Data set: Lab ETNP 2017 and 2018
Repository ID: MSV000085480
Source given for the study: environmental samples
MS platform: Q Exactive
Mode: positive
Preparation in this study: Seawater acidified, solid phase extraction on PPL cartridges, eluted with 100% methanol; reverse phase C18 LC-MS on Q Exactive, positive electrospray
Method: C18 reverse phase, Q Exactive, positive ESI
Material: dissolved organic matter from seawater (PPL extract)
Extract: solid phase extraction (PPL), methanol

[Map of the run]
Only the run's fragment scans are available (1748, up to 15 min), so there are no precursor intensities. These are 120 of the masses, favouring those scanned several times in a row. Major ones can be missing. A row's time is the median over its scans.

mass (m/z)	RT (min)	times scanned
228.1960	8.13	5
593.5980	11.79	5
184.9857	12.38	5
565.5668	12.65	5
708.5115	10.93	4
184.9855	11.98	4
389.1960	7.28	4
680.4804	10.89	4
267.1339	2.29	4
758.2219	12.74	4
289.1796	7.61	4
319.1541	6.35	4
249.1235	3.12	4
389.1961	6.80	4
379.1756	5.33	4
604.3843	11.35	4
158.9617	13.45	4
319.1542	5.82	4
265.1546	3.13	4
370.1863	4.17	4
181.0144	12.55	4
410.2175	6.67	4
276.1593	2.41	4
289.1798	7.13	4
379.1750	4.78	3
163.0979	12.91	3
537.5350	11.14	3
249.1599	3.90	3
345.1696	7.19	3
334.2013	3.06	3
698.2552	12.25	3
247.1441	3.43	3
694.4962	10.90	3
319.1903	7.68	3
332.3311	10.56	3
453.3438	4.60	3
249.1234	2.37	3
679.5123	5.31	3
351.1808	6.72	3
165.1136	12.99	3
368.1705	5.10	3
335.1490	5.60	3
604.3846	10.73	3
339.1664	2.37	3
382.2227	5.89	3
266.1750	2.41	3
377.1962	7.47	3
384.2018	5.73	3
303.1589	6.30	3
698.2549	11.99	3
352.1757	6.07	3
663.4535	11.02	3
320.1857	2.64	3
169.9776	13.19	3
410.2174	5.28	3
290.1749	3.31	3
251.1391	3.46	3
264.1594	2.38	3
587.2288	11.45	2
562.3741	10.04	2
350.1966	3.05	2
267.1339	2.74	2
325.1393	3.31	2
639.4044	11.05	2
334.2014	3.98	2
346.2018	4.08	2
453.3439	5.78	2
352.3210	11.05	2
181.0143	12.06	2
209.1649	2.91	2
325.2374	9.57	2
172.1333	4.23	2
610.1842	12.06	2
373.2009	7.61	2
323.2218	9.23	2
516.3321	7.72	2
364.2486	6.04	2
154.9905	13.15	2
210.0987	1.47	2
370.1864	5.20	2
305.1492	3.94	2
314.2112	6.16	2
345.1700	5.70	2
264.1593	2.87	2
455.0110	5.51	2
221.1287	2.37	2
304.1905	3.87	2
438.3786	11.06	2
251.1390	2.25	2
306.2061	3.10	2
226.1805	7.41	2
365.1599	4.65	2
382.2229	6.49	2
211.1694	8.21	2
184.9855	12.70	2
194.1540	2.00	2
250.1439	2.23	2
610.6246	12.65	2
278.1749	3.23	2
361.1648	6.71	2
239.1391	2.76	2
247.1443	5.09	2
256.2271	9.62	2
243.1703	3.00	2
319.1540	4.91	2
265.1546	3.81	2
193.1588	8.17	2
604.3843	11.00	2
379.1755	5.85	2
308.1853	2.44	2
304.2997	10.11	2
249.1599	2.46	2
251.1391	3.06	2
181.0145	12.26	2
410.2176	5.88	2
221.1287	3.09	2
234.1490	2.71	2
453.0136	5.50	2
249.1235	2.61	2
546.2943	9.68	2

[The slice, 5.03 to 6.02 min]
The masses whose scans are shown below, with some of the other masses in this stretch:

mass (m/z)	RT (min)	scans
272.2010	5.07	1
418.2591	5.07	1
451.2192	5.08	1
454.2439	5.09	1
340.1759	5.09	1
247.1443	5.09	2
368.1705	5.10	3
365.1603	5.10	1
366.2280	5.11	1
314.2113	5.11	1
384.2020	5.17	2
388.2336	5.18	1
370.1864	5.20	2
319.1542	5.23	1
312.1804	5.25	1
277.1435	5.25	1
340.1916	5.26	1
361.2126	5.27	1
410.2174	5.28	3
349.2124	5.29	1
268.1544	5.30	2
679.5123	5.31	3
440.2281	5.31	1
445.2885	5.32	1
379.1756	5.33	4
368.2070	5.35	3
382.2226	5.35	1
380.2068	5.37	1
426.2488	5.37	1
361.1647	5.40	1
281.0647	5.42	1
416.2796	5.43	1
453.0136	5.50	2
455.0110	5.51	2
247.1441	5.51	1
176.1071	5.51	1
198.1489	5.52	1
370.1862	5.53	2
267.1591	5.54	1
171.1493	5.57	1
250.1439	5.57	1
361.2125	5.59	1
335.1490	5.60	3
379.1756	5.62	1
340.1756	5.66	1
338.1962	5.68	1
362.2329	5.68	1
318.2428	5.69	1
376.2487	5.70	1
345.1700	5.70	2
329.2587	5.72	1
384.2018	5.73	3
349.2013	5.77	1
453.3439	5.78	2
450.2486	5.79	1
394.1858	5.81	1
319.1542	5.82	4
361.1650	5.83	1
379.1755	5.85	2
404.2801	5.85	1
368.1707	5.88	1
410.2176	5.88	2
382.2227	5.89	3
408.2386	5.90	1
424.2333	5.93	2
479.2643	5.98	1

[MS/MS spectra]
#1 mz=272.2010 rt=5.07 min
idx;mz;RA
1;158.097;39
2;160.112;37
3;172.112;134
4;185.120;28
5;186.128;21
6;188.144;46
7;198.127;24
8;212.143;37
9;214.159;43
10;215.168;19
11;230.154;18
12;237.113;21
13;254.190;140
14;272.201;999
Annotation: Likely formula C18H25NO ([M+H]+, ion C18H26NO+). (p = 0.92).
Peak formulas, by exact mass:
- 272.201 C18H26NO+ precursor
- 254.190 C18H24N+
- 230.154 C15H20NO+
- 215.168 C15H21N+•
- 214.159 C15H20N+
- 212.143 C15H18N+
- 198.127 C14H16N+
- 188.144 C13H18N+
- 186.128 C13H16N+
- 185.120 C13H15N+•
- 172.112 C12H14N+
- 160.112 C11H14N+
- 158.097 C11H12N+

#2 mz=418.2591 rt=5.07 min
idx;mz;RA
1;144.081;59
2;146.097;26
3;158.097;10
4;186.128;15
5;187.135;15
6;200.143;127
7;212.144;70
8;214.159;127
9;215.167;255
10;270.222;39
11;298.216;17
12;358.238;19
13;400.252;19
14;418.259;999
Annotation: Likely formula C24H35NO5 ([M+H]+, ion C24H36NO5+). (p = 0.78).
Peak formulas, by exact mass:
- 418.259 C24H36NO5+ precursor
- 358.238 C22H32NO3+
- 298.216 C20H28NO+
- 270.222 C19H28N+
- 215.167 C15H21N+•
- 214.159 C15H20N+
- 212.144 C15H18N+
- 200.143 C14H18N+
- 186.128 C13H16N+
- 158.097 C11H12N+
- 146.097 C10H12N+
- 144.081 C10H10N+

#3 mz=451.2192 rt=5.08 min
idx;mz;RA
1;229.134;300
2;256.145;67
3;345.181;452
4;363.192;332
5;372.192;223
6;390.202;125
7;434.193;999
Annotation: Best ion formula, uncertain: C21H31N4O7+. (p = 0.55).
Peak formulas, by exact mass:
- 434.193 C21H28N3O7+
- 390.202 C20H28N3O5+
- 372.192 C20H26N3O4+
- 363.192 C19H27N2O5+
- 345.181 C19H25N2O4+
- 256.145 C15H18N3O+
- 229.134 C14H17N2O+

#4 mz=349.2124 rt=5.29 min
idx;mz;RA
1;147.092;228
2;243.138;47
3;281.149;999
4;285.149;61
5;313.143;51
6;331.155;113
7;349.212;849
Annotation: Best ion formula, uncertain: C19H29N2O4+. (p = 0.58).
Peak formulas, by exact mass:
- 349.212 C19H29N2O4+ precursor
- 285.149 C18H21O3+
- 281.149 C14H21N2O4+
- 243.138 C16H19O2+
- 147.092 C9H11N2+

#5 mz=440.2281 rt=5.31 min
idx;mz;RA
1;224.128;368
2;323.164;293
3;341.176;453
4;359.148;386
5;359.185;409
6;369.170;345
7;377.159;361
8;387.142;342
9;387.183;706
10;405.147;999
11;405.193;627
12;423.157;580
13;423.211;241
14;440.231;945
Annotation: No confident formula. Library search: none.

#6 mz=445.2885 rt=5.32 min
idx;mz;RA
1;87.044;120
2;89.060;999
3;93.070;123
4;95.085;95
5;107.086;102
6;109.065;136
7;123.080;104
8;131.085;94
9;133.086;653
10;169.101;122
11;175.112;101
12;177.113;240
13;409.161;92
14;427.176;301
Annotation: Small ions: 169.101 C13H13+, 133.086 C6H13O3+, 131.085 C10H11+, 123.080 C8H11O+, 109.065 C7H9O+, 107.086 C8H11+, 95.085 C7H11+, 93.070 C7H9+, 89.060 C4H9O2+, 87.044 C4H7O2+. No confident formula. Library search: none.

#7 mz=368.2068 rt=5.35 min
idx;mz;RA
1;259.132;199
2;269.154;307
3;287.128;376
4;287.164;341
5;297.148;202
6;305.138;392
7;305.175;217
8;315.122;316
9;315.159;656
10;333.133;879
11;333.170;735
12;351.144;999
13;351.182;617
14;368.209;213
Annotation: Likely formula C19H26O6 ([M+NH4]+, ion C19H30NO6+). (p = 0.97).
Peak formulas, by exact mass:
- 368.209 C19H30NO6+ precursor
- 333.170 C19H25O5+
- 315.159 C19H23O4+
- 305.175 C18H25O4+
- 305.138 C17H21O5+
- 297.148 C19H21O3+
- 287.164 C18H23O3+
- 287.128 C17H19O4+
- 269.154 C18H21O2+
- 259.132 C16H19O3+

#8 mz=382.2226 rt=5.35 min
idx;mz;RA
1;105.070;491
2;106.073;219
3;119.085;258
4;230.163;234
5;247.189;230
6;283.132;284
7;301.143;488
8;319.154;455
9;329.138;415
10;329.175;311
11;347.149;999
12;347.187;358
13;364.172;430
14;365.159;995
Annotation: Likely formula C20H28O6 ([M+NH4]+, ion C20H32NO6+).

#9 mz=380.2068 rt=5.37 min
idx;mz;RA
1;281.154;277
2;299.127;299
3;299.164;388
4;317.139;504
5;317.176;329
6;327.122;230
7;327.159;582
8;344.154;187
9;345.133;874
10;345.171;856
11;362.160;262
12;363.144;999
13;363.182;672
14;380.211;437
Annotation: Likely formula C20H26O6 ([M+NH4]+, ion C20H30NO6+). (p = 0.97).
Peak formulas, by exact mass:
- 380.211 C20H30NO6+ precursor
- 345.171 C20H25O5+
- 327.159 C20H23O4+
- 317.176 C19H25O4+
- 317.139 C18H21O5+
- 299.164 C19H23O3+
- 299.127 C18H19O4+
- 281.154 C19H21O2+

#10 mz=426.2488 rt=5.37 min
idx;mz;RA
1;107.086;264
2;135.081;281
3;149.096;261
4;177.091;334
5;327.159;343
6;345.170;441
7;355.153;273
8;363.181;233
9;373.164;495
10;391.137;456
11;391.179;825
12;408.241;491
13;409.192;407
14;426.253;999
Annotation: Small ions: 149.096 C10H13O+, 135.081 C9H11O+, 107.086 C8H11+. No confident formula. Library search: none.

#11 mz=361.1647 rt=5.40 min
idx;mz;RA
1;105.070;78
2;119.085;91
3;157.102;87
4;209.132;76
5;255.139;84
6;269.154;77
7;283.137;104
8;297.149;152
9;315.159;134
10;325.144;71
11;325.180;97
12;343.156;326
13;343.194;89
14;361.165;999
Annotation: Likely formula C20H24O6 ([M+H]+, ion C20H25O6+). (p = 0.80).
Peak formulas, by exact mass:
- 361.165 C20H25O6+ precursor
- 325.144 C20H21O4+
- 315.159 C19H23O4+
- 297.149 C19H21O3+
- 269.154 C18H21O2+
- 255.139 C17H19O2+
- 209.132 C16H17+
- 157.102 C12H13+
- 119.085 C9H11+
- 105.070 C8H9+

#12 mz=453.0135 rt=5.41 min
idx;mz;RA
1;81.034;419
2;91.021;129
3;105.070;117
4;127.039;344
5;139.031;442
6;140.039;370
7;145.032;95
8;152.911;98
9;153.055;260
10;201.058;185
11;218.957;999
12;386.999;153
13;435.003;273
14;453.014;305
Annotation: Losses from the precursor: H2O to 435.003. Small ions: 153.055 C8H9O3+, 127.039 C6H7O3+, 105.070 C8H9+, 81.034 C5H5O+. No confident formula. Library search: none.

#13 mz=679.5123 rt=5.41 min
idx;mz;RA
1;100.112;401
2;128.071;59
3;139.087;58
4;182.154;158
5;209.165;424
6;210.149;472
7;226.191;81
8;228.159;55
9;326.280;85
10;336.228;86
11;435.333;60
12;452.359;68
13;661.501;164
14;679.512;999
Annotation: Tentatively O=C1CCCCC(=O)NCCCCCCNC(=O)CCCCC(=O)NCCCCCCNC(=O)CCCCC(=O)NCCCCCCN1 or a related isomer (C36H66N6O6, [M+H]+). (p = 0.51). Likely class: Lactams.
Structure candidates for C36H66N6O6 [M+H]+, most likely first:
- O=C1CCCCC(=O)NCCCCCCNC(=O)CCCCC(=O)NCCCCCCNC(=O)CCCCC(=O)NCCCCCCN1 (0.35)
- other (0.65)
Peak formulas, by exact mass:
- 679.512 C36H67N6O6+ precursor
- 661.501 C36H65N6O5+
- 452.359 C24H46N5O3+
- 435.333 C24H43N4O3+
- 336.228 C18H30N3O3+
- 326.280 C18H36N3O2+
- 228.159 C12H22NO3+
- 226.191 C12H24N3O+
- 210.149 C12H20NO2+
- 209.165 C12H21N2O+
- 182.154 C11H20NO+
- 139.087 C7H11N2O+
- 128.071 C6H10NO2+
- 100.112 C6H14N+

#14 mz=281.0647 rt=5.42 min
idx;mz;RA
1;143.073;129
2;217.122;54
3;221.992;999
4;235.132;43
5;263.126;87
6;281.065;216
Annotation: Composition C13H18BrN2+; not identified further. (p = 0.99).
Structure candidates for C13H18BrN2 [M]+, most likely first:
- 2-(5-bromo-1H-indol-3-yl)ethyl-trimethylazanium, C[N+](C)(C)CCc1c[nH]c2ccc(Br)cc12 (0.07)
- C[N+](C)(C)CCc1c[nH]c2cc(Br)ccc12 (in silico) (0.06)
- other (0.87)
Peak formulas, by exact mass:
- 281.065 C13H18BrN2+ precursor
- 221.992 C10H9BrN+
- 143.073 C10H9N+•

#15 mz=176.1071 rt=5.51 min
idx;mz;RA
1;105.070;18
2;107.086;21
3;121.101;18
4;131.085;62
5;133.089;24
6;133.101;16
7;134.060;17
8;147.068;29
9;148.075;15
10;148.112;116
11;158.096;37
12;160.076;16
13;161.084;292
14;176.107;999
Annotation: Composition C11H14NO+; not identified further. (p = 1.00).
Peak formulas, by exact mass:
- 176.107 C11H14NO+ precursor
- 161.084 C10H11NO+•
- 160.076 C10H10NO+
- 158.096 C11H12N+
- 148.112 C10H14N+
- 148.075 C9H10NO+
- 134.060 C8H8NO+
- 133.101 C10H13+
- 131.085 C10H11+
- 121.101 C9H13+
- 107.086 C8H11+
- 105.070 C8H9+

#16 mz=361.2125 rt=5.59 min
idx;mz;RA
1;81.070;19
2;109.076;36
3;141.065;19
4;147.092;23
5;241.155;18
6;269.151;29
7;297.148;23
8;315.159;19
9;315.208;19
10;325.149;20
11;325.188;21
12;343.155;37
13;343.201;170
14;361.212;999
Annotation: Composition C20H29N2O4+; not identified further. (p = 0.98).
Peak formulas, by exact mass:
- 361.212 C20H29N2O4+ precursor
- 343.201 C20H27N2O3+
- 315.159 C19H23O4+
- 297.148 C19H21O3+
- 241.155 C12H21N2O3+
- 147.092 C9H11N2+
- 141.065 C6H9N2O2+
- 109.076 C6H9N2+
- 81.070 C6H9+

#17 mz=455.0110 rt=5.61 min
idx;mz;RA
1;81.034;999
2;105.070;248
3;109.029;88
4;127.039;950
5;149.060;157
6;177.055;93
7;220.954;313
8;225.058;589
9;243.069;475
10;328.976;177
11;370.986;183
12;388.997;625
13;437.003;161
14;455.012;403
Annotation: Small ions: 127.039 C6H7O3+, 109.029 C6H5O2+, 105.070 C8H9+, 81.034 C5H5O+. No confident formula. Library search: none.

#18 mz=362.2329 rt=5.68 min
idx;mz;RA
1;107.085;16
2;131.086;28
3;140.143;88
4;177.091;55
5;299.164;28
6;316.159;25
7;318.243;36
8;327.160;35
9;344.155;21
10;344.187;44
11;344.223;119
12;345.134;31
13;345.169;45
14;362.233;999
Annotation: Likely formula C21H31NO4 ([M+H]+, ion C21H32NO4+).

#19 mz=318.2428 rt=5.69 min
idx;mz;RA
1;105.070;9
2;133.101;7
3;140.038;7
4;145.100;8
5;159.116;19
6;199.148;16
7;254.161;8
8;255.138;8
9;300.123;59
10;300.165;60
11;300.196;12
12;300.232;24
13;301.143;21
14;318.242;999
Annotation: Composition C20H32NO2+; not identified further.

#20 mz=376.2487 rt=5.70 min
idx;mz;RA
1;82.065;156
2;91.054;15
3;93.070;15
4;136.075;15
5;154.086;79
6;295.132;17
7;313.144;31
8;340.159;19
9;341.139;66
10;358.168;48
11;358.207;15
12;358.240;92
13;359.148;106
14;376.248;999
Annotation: Best ion formula, uncertain: C22H34NO4+. Another ion of the same compound would help confirm this.

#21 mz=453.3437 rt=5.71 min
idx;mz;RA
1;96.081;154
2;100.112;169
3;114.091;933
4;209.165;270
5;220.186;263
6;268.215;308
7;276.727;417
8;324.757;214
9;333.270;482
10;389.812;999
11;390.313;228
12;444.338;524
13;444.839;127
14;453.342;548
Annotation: Likely formula C24H44N4O4 ([M+H]+, ion C24H45N4O4+). Much of the strong signal is not assigned to this ion.

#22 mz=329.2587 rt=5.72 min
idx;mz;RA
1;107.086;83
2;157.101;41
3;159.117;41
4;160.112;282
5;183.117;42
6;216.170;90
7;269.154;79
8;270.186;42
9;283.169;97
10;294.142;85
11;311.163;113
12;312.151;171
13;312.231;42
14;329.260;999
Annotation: Losses from the precursor: NH3 to 312.231, C3H9N to 270.186. Small ions: 160.112 C11H14N+, 159.117 C12H15+, 157.101 C12H13+, 107.086 C8H11+. No confident formula. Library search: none.

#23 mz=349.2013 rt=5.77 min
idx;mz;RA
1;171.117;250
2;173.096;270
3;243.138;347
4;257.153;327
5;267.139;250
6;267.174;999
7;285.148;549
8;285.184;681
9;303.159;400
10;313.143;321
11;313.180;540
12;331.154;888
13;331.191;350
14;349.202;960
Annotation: Likely formula C20H28O5 ([M+H]+, ion C20H29O5+). (p = 0.87).
Peak formulas, by exact mass:
- 349.202 C20H29O5+ precursor
- 331.191 C20H27O4+
- 313.180 C20H25O3+
- 303.159 C18H23O4+
- 285.184 C19H25O2+
- 285.148 C18H21O3+
- 267.174 C19H23O+
- 267.139 C18H19O2+
- 257.153 C17H21O2+
- 243.138 C16H19O2+
- 173.096 C12H13O+
- 171.117 C13H15+

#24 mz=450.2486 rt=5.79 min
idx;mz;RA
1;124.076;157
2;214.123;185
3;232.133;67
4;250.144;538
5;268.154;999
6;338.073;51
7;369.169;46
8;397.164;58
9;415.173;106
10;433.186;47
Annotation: Formula C24H35NO7 ([M+H]+), rings plus double bonds: 8. No structure assigned.
Peak formulas, by exact mass:
- 369.169 C22H25O5+
- 268.154 C14H22NO4+
- 250.144 C14H20NO3+
- 232.133 C14H18NO2+
- 214.123 C14H16NO+
- 124.076 C7H10NO+

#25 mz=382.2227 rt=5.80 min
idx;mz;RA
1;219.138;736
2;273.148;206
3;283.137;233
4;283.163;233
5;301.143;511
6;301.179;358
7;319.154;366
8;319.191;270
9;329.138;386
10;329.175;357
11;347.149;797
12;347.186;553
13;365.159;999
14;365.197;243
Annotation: Likely formula C20H28O6 ([M+NH4]+, ion C20H32NO6+). (p = 0.88).
Peak formulas, by exact mass:
- 347.186 C20H27O5+
- 329.175 C20H25O4+
- 319.191 C19H27O4+
- 319.154 C18H23O5+
- 301.179 C19H25O3+
- 301.143 C18H21O4+
- 273.148 C17H21O3+
- 219.138 C14H19O2+

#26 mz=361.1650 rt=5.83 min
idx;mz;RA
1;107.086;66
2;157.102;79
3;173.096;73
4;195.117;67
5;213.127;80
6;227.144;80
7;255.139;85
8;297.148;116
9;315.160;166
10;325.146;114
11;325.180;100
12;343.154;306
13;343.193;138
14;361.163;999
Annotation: Likely formula C20H24O6 ([M+H]+, ion C20H25O6+). (p = 0.73).
Peak formulas, by exact mass:
- 361.163 C20H25O6+ precursor
- 343.154 C20H23O5+
- 315.160 C19H23O4+
- 297.148 C19H21O3+
- 255.139 C17H19O2+
- 227.144 C16H19O+
- 213.127 C15H17O+
- 195.117 C15H15+
- 173.096 C12H13O+
- 157.102 C12H13+
- 107.086 C8H11+

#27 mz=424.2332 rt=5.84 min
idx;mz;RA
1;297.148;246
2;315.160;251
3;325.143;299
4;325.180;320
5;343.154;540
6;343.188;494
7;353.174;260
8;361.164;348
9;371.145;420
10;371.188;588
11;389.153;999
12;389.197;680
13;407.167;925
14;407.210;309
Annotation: Likely formula C22H30O7 ([M+NH4]+, ion C22H34NO7+). (p = 0.88).
Peak formulas, by exact mass:
- 389.197 C22H29O6+
- 361.164 C20H25O6+
- 353.174 C22H25O4+
- 343.154 C20H23O5+
- 325.180 C21H25O3+
- 325.143 C20H21O4+
- 315.160 C19H23O4+
- 297.148 C19H21O3+

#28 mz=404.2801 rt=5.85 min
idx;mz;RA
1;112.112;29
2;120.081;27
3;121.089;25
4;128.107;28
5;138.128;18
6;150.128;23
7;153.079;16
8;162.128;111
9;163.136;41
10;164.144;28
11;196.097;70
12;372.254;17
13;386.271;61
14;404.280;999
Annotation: Best ion formula, uncertain: C24H38NO4+. (p = 0.72).
Peak formulas, by exact mass:
- 404.280 C24H38NO4+ precursor
- 372.254 C23H34NO3+
- 196.097 C10H14NO3+
- 164.144 C11H18N+
- 163.136 C11H17N+•
- 162.128 C11H16N+
- 153.079 C8H11NO2+•
- 150.128 C10H16N+
- 138.128 C9H16N+
- 128.107 C7H14NO+
- 121.089 C8H11N+•
- 120.081 C8H10N+
- 112.112 C7H14N+

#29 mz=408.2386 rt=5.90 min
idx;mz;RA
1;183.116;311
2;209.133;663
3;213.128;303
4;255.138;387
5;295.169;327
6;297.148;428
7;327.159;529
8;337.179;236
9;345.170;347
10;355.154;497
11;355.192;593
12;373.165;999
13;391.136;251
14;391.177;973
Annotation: Likely formula C22H30O6 ([M+NH4]+, ion C22H34NO6+). (p = 0.84).
Peak formulas, by exact mass:
- 345.170 C20H25O5+
- 337.179 C22H25O3+
- 327.159 C20H23O4+
- 297.148 C19H21O3+
- 295.169 C20H23O2+
- 213.128 C15H17O+
- 209.133 C16H17+
- 183.116 C14H15+

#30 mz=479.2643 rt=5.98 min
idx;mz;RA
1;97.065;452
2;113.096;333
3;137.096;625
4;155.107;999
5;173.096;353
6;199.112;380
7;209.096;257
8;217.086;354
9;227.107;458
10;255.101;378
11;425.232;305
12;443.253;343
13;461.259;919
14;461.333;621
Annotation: Losses from the precursor: 3 H2O to 425.232. Small ions: 155.107 C9H15O2+, 137.096 C9H13O+, 113.096 C7H13O+, 97.065 C6H9O+. No confident formula. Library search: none.

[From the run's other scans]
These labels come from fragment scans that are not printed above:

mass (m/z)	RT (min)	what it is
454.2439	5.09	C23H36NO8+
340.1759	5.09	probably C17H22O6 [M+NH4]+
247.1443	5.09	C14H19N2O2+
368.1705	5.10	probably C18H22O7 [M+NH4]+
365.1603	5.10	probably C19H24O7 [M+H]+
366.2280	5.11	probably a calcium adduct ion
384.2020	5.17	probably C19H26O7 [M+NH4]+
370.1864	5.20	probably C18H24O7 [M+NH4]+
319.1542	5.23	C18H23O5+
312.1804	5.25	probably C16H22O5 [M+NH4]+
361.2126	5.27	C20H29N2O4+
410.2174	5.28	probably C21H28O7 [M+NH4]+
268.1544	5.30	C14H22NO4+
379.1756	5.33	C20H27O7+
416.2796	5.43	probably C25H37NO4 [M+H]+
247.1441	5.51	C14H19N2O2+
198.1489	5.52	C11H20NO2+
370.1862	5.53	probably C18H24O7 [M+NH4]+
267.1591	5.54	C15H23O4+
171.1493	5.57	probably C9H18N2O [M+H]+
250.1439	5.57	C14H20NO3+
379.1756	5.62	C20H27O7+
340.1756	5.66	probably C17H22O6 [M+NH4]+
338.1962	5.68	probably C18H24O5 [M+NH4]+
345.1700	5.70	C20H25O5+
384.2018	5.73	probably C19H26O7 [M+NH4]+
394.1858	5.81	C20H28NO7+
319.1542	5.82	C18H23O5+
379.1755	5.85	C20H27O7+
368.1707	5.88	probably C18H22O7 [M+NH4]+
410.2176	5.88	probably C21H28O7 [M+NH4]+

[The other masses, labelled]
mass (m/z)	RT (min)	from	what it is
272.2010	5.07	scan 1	probably C18H25NO [M+H]+
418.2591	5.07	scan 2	probably C24H35NO5 [M+H]+
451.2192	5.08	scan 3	tentatively C21H31N4O7+
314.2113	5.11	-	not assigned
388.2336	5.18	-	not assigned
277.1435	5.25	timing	probably [M+H-H2O]+ of the molecule that gives 312.1804 (C16H22O5)
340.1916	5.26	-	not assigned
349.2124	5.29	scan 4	tentatively C19H29N2O4+
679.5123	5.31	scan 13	tentatively O=C1CCCCC(=O)NCCCCCCNC(=O)CCCCC(=O)NCCCCCCNC(=O)CCCCC(=O)NCCCCCCN1 or an isomer, C36H66N6O6 [M+H]+, usually a lab contaminant
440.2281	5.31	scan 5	not assigned
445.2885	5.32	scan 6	not assigned
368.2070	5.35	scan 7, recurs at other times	probably C19H26O6 [M+NH4]+ (perhaps background, or a peak's tail)
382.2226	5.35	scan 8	probably C20H28O6 [M+NH4]+
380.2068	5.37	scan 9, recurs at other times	probably C20H26O6 [M+NH4]+ (perhaps background, or a peak's tail)
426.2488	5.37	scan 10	not assigned
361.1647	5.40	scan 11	probably C20H24O6 [M+H]+
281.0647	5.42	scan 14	C13H18BrN2+
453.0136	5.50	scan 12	not assigned
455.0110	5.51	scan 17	not assigned
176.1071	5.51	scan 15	C11H14NO+
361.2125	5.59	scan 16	C20H29N2O4+
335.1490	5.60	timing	probably [M+H-H2O]+ of the molecule that gives 370.1862 (C18H24O7)
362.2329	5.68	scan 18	probably C21H31NO4 [M+H]+
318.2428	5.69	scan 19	probably C20H32NO2+
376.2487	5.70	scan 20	tentatively C22H34NO4+
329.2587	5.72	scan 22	not assigned
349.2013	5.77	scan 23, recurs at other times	probably C20H28O5 [M+H]+ (perhaps background, or a peak's tail)
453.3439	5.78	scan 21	probably C24H44N4O4 [M+H]+ (the spectrum may be mixed)
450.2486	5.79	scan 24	probably C24H35NO7 [M+H]+
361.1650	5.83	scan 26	probably C20H24O6 [M+H]+
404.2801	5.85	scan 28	tentatively C24H38NO4+
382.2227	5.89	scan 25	probably C20H28O6 [M+NH4]+
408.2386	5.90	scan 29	probably C22H30O6 [M+NH4]+
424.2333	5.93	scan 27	probably C22H30O7 [M+NH4]+
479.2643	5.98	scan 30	not assigned

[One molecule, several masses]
- At 5.25 min, 2 masses probably come from one molecule, C16H22O5: 312.1804 [M+NH4]+ and 277.1435 [M+H-H2O]+.
- At 5.53 min, 2 masses probably come from one molecule, C18H24O7: 370.1862 [M+NH4]+ and 335.1490 [M+H-H2O]+.